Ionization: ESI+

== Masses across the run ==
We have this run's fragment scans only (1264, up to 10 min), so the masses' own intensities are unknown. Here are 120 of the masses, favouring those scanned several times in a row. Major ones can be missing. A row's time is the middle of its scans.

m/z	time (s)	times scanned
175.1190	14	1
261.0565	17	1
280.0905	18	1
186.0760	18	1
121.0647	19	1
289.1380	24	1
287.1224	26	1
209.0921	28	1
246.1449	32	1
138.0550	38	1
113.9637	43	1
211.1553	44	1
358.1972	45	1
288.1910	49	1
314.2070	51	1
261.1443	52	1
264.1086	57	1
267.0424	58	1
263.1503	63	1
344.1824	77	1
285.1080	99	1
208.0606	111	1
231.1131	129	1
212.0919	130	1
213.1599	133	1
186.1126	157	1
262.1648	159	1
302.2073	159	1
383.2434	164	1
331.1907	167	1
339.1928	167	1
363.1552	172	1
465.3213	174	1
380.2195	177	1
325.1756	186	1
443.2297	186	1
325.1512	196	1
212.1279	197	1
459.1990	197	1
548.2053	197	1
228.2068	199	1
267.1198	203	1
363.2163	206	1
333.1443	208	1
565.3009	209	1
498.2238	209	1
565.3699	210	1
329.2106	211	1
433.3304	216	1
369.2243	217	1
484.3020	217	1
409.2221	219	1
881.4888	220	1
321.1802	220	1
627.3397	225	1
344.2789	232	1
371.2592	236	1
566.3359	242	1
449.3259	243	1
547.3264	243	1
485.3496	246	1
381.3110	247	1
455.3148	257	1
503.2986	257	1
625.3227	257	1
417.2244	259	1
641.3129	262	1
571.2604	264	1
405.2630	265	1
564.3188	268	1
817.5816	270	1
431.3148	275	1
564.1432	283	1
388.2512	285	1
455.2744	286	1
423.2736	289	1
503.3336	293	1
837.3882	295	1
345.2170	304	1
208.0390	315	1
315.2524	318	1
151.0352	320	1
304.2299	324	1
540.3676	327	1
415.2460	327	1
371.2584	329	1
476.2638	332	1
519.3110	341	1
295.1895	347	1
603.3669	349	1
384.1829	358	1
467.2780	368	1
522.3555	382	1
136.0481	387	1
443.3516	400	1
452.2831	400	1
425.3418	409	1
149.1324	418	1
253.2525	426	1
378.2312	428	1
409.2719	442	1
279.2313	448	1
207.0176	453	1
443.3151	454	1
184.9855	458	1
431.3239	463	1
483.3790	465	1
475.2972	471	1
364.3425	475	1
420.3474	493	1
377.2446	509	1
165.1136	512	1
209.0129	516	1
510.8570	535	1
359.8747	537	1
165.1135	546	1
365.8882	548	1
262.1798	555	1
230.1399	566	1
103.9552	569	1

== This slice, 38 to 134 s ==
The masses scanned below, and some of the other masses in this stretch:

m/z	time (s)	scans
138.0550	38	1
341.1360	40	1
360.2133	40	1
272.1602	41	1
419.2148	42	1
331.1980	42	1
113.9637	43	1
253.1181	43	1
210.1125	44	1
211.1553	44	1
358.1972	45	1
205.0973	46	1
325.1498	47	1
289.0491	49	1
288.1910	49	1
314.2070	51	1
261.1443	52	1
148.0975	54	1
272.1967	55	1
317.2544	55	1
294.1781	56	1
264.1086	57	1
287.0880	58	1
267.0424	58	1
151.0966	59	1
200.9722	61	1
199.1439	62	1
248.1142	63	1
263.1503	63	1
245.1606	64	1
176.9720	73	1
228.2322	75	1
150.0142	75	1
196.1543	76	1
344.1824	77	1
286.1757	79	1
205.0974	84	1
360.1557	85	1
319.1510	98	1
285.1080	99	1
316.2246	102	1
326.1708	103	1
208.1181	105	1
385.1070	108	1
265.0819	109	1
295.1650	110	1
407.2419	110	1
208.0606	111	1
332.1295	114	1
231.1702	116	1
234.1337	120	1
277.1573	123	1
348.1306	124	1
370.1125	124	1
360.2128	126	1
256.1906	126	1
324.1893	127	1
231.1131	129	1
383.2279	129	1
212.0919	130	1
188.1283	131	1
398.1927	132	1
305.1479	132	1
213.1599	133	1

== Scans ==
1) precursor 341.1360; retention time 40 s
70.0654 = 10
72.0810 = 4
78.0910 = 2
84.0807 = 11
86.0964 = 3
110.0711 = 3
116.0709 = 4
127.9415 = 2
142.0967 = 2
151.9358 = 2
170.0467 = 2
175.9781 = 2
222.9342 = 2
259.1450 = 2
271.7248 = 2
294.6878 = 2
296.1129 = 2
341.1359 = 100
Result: Low-mass fragments fit 116.0709 C5H10NO2+, 110.0711 C5H8N3+, 86.0964 C5H12N+, 84.0807 C5H10N+, 72.0810 C4H10N+, 70.0654 C4H8N+. Commonly read as 110.0711 (histidine immonium), 86.0964 (leucine or isoleucine immonium), 84.0807 (lysine or pipecolate immonium), though other structures fit.

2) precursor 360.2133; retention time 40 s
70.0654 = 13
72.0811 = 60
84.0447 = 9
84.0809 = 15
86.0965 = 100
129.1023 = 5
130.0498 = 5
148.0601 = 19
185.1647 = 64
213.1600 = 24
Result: C16H30N3O6+; most likely C16H29N3O6 as [M+H]+. No structure assigned. Confidence 0.96. Likely class: Polypeptides.
Possible structures for C16H29N3O6 [M+H]+ (probability):
  0.48 Ile-Val-Glu, CCC(C)C(N)C(=O)NC(C(=O)NC(CCC(=O)O)C(=O)O)C(C)C
  0.06 Leu-Val-Glu, CC(C)CC(N)C(=O)NC(C(=O)NC(CCC(=O)O)C(=O)O)C(C)C
  0.04 Val-Ile-Glu, CCC(C)C(NC(=O)C(N)C(C)C)C(=O)NC(CCC(=O)O)C(=O)O
  0.42 not listed
Peak formulas, by exact mass:
  70.0654 C4H8N+
  72.0811 C4H10N+
  84.0447 C4H6NO+
  84.0809 C5H10N+
  86.0965 C5H12N+
  129.1023 C6H13N2O+
  130.0498 C5H8NO3+
  148.0601 C5H10NO4+
  185.1647 C10H21N2O+
  213.1600 C11H21N2O2+

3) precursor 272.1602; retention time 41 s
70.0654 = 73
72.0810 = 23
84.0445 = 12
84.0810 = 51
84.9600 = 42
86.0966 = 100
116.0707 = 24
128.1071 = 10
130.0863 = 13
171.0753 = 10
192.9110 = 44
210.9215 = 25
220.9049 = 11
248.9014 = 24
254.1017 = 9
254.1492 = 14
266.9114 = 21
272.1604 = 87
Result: The ion is C12H22N3O4+. Another ion of the same compound would help confirm this. Confidence 0.93.
Peak formulas, by exact mass:
  70.0654 C4H8N+
  72.0810 C4H10N+
  84.0445 C4H6NO+
  84.0810 C5H10N+
  86.0966 C5H12N+
  116.0707 C5H10NO2+
  128.1071 C7H14NO+
  130.0863 C6H12NO2+
  254.1492 C12H20N3O3+ loss of H2O
  272.1604 C12H22N3O4+ (precursor)

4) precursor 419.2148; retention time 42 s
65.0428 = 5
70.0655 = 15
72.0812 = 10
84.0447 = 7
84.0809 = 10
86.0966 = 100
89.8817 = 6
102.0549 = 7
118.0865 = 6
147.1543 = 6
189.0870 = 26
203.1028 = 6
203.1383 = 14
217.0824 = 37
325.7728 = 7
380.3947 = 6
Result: C17H31N4O8+; most likely C17H30N4O8 as [M+H]+. No structure assigned. Confidence 0.93.
Peak formulas, by exact mass:
  70.0655 C4H8N+
  72.0812 C4H10N+
  84.0447 C4H6NO+
  84.0809 C5H10N+
  86.0966 C5H12N+
  102.0549 C4H8NO2+
  118.0865 C5H12NO2+
  189.0870 C7H13N2O4+
  203.1028 C8H15N2O4+
  203.1383 C9H19N2O3+
  217.0824 C8H13N2O5+

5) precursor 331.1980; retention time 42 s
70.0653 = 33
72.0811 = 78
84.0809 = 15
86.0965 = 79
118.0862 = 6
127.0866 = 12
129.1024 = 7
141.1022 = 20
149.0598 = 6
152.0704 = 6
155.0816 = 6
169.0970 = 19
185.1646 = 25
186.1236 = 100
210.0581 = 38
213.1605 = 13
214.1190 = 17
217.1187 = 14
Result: C14H27N4O5+; most likely C14H26N4O5 as [M+H]+. No structure assigned. Confidence 0.98.
Possible structures for C14H26N4O5 [M+H]+ (probability):
  0.23 Asn-Val-Val, CC(C)C(NC(=O)C(NC(=O)C(N)CC(N)=O)C(C)C)C(=O)O
  0.77 not listed
Peak formulas, by exact mass:
  70.0653 C4H8N+
  72.0811 C4H10N+
  84.0809 C5H10N+
  86.0965 C5H12N+
  118.0862 C5H12NO2+
  127.0866 C6H11N2O+
  129.1024 C6H13N2O+
  141.1022 C7H13N2O+
  149.0598 C9H9O2+
  152.0704 C8H10NO2+
  155.0816 C7H11N2O2+
  169.0970 C8H13N2O2+
  185.1646 C10H21N2O+
  186.1236 C8H16N3O2+
  213.1605 C11H21N2O2+
  214.1190 C9H16N3O3+
  217.1187 C9H17N2O4+

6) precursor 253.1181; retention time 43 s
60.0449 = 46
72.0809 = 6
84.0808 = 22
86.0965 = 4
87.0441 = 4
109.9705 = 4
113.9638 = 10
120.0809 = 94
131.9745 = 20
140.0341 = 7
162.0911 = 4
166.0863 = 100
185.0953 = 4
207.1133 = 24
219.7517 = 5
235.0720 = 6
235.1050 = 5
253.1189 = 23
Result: Tentative: Ser-phe (C12H16N2O4, [M+H]+), NC(CO)C(=O)NC(Cc1ccccc1)C(=O)O, or a close isomer.
Peak formulas, by exact mass:
  60.0449 C2H6NO+
  72.0809 C4H10N+
  84.0808 C5H10N+
  86.0965 C5H12N+
  120.0809 C8H10N+
  162.0911 C10H12NO+ loss of C2H5NO3
  166.0863 C9H12NO2+ loss of C3H5NO2
  207.1133 C11H15N2O2+ loss of CH2O2
  253.1189 C12H17N2O4+ (precursor)

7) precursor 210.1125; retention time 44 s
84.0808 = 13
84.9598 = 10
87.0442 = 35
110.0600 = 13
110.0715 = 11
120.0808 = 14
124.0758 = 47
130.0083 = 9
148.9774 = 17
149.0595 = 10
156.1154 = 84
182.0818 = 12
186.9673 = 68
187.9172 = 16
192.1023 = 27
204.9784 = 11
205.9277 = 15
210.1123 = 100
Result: Tentative composition C11H16NO3+. Confidence 0.70.
Peak formulas, by exact mass:
  84.0808 C5H10N+
  87.0442 C4H7O2+
  110.0600 C6H8NO+
  120.0808 C8H10N+ loss of C3H6O3
  124.0758 C7H10NO+ loss of C4H6O2
  149.0595 C9H9O2+ loss of C2H7NO
  182.0818 C9H12NO3+ loss of C2H4
  192.1023 C11H14NO2+ loss of H2O
  210.1123 C11H16NO3+ (precursor)

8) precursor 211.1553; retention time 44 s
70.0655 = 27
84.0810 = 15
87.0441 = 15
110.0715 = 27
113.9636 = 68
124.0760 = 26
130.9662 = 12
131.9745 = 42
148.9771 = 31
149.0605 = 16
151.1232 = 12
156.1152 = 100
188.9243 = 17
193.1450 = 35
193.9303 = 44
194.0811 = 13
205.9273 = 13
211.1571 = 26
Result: Tentative composition C10H19N4O+. A better scan would help confirm this. Some main peaks are unassigned, so the spectrum may be mixed.

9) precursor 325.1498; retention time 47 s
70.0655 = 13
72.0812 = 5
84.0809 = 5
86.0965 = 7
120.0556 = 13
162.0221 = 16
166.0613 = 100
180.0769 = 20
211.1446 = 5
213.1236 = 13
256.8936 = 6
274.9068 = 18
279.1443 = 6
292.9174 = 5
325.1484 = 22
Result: Low-mass fragments fit 120.0556 C6H6N3+, 86.0965 C5H12N+, 70.0655 C4H8N+. Formula candidates: C14H21N4O5+ 0.31.

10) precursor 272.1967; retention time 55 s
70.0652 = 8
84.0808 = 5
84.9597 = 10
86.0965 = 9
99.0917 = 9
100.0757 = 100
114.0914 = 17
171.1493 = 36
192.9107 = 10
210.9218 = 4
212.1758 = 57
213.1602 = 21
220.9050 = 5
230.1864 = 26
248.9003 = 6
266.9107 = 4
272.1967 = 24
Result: Tentatively N-[4-[3-acetamidopropyl(acetyl)amino]butyl]acetamide, CC(=O)NCCCCN(CCCNC(C)=O)C(C)=O (C13H25N3O3, [M+H]+). Confidence 0.56. Likely class: Carboxylic acids and derivatives.
Possible structures for C13H25N3O3 [M+H]+ (probability):
  0.56 N-[4-[3-acetamidopropyl(acetyl)amino]butyl]acetamide, CC(=O)NCCCCN(CCCNC(C)=O)C(C)=O
  0.44 not listed
Peak formulas, by exact mass:
  70.0652 C4H8N+
  84.0808 C5H10N+
  86.0965 C5H12N+
  99.0917 C5H11N2+
  100.0757 C5H10NO+
  114.0914 C6H12NO+
  171.1493 C9H19N2O+
  212.1758 C11H22N3O+ loss of C2H4O2
  213.1602 C11H21N2O2+ loss of C2H5NO
  230.1864 C11H24N3O2+ loss of C2H2O
  272.1967 C13H26N3O3+ (precursor)

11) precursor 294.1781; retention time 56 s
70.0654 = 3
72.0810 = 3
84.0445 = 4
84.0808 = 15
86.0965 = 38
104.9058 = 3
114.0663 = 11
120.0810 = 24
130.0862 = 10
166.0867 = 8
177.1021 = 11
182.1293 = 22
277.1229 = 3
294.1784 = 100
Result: Comes out with scan 10, and together they fit one molecule, C13H25N3O3, as [M+H]+ there and [M+Na]+ here. Without that clue: Low-mass fragments fit 130.0862 C6H12NO2+, 114.0663 C4H8N3O+, 86.0965 C5H12N+, 84.0808 C5H10N+, 84.0445 C4H6NO+, 72.0810 C4H10N+, 70.0654 C4H8N+. Commonly read as 86.0965 (leucine or isoleucine immonium), 84.0808 (lysine or pipecolate immonium), though other structures fit.

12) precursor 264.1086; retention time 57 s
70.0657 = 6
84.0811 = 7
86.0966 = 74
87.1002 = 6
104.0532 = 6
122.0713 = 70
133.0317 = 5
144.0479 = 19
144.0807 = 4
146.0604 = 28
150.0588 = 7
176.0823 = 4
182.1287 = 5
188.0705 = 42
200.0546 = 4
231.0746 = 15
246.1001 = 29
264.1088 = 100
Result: Formula candidates: C11H14N5O3+ 0.68. The first would be C11H13N5O3 as [M+H]+. Under C11H14N5O3+: fragments: 176.0823 C9H10N3O+, 146.0604 C9H8NO+, 122.0713 C6H8N3+, 84.0811 C5H10N+, 70.0657 C4H8N+.

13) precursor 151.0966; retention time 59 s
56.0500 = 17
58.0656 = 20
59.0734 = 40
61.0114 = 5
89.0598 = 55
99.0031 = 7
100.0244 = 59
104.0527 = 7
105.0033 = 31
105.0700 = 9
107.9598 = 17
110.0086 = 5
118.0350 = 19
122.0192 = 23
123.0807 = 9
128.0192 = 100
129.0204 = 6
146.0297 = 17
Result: The ion is C6H15O4+. Some main peaks are unassigned, so the spectrum may be mixed.

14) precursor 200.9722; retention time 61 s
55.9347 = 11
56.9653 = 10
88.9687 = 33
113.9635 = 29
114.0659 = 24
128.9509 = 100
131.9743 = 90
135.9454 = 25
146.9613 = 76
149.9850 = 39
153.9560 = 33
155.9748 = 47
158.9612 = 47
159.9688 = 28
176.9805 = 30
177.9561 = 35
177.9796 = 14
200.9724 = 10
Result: Probably not a sample metabolite as such: iron adduct ion, FeC5H7NO4+. A better scan would help confirm this. Confidence 0.95.

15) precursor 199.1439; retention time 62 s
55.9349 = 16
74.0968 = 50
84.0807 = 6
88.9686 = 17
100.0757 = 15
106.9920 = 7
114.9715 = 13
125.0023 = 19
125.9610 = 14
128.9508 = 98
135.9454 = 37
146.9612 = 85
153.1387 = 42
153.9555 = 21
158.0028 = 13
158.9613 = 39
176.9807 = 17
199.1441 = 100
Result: Tentative composition C10H19N2O2+. Another ion of the same compound would help confirm this. Some main peaks are unassigned, so the spectrum may be mixed.

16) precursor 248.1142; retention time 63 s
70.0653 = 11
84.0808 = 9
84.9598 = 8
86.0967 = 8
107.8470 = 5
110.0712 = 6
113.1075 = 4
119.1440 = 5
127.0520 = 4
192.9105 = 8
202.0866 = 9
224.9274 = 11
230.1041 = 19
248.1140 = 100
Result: Tentative composition C10H18NO6+. A better scan would help confirm this.

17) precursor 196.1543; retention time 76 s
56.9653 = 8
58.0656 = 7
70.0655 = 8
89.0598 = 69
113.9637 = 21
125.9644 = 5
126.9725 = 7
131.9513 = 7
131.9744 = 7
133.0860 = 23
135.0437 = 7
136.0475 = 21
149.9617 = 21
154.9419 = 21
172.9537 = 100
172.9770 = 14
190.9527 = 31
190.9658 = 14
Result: Tentative composition C8H22NO4+. The call may need more than this one scan. Some main peaks are unassigned, so the spectrum may be mixed.

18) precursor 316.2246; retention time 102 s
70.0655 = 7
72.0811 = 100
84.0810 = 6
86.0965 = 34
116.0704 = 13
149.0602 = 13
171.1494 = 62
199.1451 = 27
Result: [M+H]+ of C15H29N3O4; a weak lead is CC(C)C(N)C(=O)NC(C(=O)NC(C(=O)O)C(C)C)C(C)C or something close to it. Confidence 0.70. Likely class: Polypeptides.
Peak formulas, by exact mass:
  70.0655 C4H8N+
  72.0811 C4H10N+
  84.0810 C5H10N+
  86.0965 C5H12N+
  116.0704 C5H10NO2+
  149.0602 C9H9O2+
  171.1494 C9H19N2O+
  199.1451 C10H19N2O2+

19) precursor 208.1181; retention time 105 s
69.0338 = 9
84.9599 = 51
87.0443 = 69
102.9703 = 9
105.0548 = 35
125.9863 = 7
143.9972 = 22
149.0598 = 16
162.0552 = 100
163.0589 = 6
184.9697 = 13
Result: C8H18NO5+; most likely C8H14O5 as [M+NH4]+. No structure assigned. Some main peaks are unassigned, so the spectrum may be mixed.

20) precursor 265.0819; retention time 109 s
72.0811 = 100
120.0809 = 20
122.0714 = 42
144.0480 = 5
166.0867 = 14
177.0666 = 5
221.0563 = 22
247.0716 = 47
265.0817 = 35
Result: Tentative composition C12H13N2O5+.

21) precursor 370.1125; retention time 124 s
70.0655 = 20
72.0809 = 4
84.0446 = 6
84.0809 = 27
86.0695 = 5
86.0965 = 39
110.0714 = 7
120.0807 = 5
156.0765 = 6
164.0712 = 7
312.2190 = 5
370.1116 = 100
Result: Tentative composition C15H17N5NaO5+. Another ion of the same compound would help confirm this. Confidence 0.80.
Peak formulas, by exact mass:
  70.0655 C4H8N+
  72.0809 C4H10N+
  84.0446 C4H6NO+
  84.0809 C5H10N+
  86.0965 C5H12N+
  110.0714 C5H8N3+
  120.0807 C8H10N+
  156.0765 C6H10N3O2+
  164.0712 C9H10NO2+
  370.1116 C15H17N5NaO5+ (precursor)

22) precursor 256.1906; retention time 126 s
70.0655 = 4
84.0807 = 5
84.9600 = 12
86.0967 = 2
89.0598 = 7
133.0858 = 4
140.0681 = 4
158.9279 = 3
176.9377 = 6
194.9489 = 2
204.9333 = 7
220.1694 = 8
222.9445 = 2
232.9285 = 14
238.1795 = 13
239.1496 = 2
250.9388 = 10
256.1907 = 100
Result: C14H26NO3+; most likely C14H25NO3 as [M+H]+. No structure assigned.

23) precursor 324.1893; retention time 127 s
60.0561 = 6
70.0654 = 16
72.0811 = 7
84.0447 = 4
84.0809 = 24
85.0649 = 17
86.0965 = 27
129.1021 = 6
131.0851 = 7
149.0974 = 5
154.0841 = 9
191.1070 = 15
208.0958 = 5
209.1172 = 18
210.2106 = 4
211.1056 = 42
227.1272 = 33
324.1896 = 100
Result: C14H27N3NaO4+; most likely C14H27N3O4 as [M+Na]+. No structure assigned. A better scan would help confirm this. Confidence 0.90.
Possible structures for C14H27N3O4 [M+Na]+ (probability):
  0.08 Leu-Ala-Val, CC(C)CC(N)C(=O)NC(C)C(=O)NC(C(=O)O)C(C)C
  0.06 Ile-Ala-Val, CCC(C)C(N)C(=O)NC(C)C(=O)NC(C(=O)O)C(C)C
  0.06 Ala-Leu-Val, CC(C)CC(NC(=O)C(C)N)C(=O)NC(C(=O)O)C(C)C
  0.05 Ala-Ile-Val, CCC(C)C(NC(=O)C(C)N)C(=O)NC(C(=O)O)C(C)C
  0.75 not listed
Peak formulas, by exact mass:
  70.0654 C4H8N+
  72.0811 C4H10N+
  84.0447 C4H6NO+
  84.0809 C5H10N+
  85.0649 C5H9O+
  86.0965 C5H12N+
  129.1021 C6H13N2O+
  131.0851 C10H11+
  154.0841 C6H13NNaO2+
  191.1070 C12H15O2+
  209.1172 C12H17O3+
  211.1056 C8H16N2NaO3+
  227.1272 C12H19O4+ loss of C2H8N3Na
  324.1896 C14H27N3NaO4+ (precursor)

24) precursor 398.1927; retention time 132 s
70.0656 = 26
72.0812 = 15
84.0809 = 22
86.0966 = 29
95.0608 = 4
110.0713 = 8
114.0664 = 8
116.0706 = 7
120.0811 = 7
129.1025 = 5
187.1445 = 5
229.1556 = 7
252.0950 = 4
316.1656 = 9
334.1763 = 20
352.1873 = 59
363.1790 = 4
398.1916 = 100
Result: Tentative composition C18H28N3O7+. Confidence 0.72.
Peak formulas, by exact mass:
  70.0656 C4H8N+
  72.0812 C4H10N+
  84.0809 C5H10N+
  86.0966 C5H12N+
  95.0608 C5H7N2+
  110.0713 C5H8N3+
  114.0664 C4H8N3O+
  116.0706 C5H10NO2+
  120.0811 C8H10N+
  129.1025 C6H13N2O+
  187.1445 C9H19N2O2+
  229.1556 C11H21N2O3+
  316.1656 C17H22N3O3+
  334.1763 C17H24N3O4+ loss of CH2O2 + H2O
  352.1873 C17H26N3O5+ loss of CH2O2
  398.1916 C18H28N3O7+ (precursor)

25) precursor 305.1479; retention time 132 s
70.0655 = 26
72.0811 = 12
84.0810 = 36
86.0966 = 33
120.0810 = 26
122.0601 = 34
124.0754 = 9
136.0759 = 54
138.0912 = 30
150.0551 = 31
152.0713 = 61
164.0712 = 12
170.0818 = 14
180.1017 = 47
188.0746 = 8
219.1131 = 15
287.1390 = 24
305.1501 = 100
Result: Low-mass fragments fit 170.0818 C8H12NO3+, 152.0713 C8H10NO2+, 136.0759 C8H10NO+, 122.0601 C7H8NO+, 120.0810 C8H10N+, 86.0966 C5H12N+, 84.0810 C5H10N+, 72.0811 C4H10N+, 70.0655 C4H8N+. Commonly read as 136.0759 (tyrosine immonium), 120.0810 (phenylalanine immonium), 86.0966 (leucine or isoleucine immonium), though other structures fit.

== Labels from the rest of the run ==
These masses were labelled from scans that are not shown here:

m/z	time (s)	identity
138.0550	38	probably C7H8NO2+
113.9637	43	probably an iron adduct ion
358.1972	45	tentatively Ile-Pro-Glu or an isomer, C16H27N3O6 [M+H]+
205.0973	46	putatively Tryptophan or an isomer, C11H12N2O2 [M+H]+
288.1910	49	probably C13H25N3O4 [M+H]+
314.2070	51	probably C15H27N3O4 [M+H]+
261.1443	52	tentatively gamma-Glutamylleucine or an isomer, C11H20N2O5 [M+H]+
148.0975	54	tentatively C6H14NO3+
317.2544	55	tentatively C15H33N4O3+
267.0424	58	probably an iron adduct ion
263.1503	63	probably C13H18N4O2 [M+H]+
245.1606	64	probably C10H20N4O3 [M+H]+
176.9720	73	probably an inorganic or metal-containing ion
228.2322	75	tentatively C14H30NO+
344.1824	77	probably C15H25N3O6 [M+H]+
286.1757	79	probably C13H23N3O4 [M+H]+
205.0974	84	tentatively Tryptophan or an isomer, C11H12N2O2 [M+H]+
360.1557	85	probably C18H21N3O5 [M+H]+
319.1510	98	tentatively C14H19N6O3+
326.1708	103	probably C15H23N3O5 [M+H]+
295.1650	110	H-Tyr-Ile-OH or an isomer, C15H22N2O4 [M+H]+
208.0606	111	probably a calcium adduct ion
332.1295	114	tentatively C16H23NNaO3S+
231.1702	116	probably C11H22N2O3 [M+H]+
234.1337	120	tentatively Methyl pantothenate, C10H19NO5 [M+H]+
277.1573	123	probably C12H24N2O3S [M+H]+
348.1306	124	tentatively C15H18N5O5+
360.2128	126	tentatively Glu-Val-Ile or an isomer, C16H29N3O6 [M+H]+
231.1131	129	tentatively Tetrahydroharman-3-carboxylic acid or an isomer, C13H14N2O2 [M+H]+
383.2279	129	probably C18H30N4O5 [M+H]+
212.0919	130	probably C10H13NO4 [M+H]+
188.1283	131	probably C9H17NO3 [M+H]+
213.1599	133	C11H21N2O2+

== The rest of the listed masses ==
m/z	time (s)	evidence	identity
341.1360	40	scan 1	not assigned
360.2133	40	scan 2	probably C16H29N3O6 [M+H]+
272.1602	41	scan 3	probably C12H22N3O4+
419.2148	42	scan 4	probably C17H30N4O8 [M+H]+
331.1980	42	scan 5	probably C14H26N4O5 [M+H]+
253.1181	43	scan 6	tentatively Ser-phe or an isomer, C12H16N2O4 [M+H]+
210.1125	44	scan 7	tentatively C11H16NO3+
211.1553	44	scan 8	tentatively C10H19N4O+ (the spectrum may be mixed)
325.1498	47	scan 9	not assigned
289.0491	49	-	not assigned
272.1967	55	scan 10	tentatively N-[4-[3-acetamidopropyl(acetyl)amino]butyl]acetamide, C13H25N3O3 [M+H]+
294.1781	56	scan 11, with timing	probably [M+Na]+ of the molecule that gives 272.1967 (C13H25N3O3)
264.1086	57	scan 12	not assigned
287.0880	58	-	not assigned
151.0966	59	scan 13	probably C6H15O4+ (the spectrum may be mixed)
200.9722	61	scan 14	probably an iron adduct ion
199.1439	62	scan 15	tentatively C10H19N2O2+ (the spectrum may be mixed)
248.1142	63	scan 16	tentatively C10H18NO6+
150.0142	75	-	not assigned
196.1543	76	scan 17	tentatively C8H22NO4+ (the spectrum may be mixed)
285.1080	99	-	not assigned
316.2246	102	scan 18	tentatively CC(C)C(N)C(=O)NC(C(=O)NC(C(=O)O)C(C)C)C(C)C or an isomer, C15H29N3O4 [M+H]+
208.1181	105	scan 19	probably C8H14O5 [M+NH4]+ (the spectrum may be mixed)
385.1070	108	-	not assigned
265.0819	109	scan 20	tentatively C12H13N2O5+
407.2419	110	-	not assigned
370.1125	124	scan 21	tentatively C15H17N5NaO5+
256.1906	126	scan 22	probably C14H25NO3 [M+H]+
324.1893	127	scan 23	probably C14H27N3O4 [M+Na]+
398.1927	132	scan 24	tentatively C18H28N3O7+
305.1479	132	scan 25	not assigned

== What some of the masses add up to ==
- At 55 s, 2 masses probably come from one molecule, tentatively N-[4-[3-acetamidopropyl(acetyl)amino]butyl]acetamide (C13H25N3O3): 272.1967 [M+H]+ and 294.1781 [M+Na]+.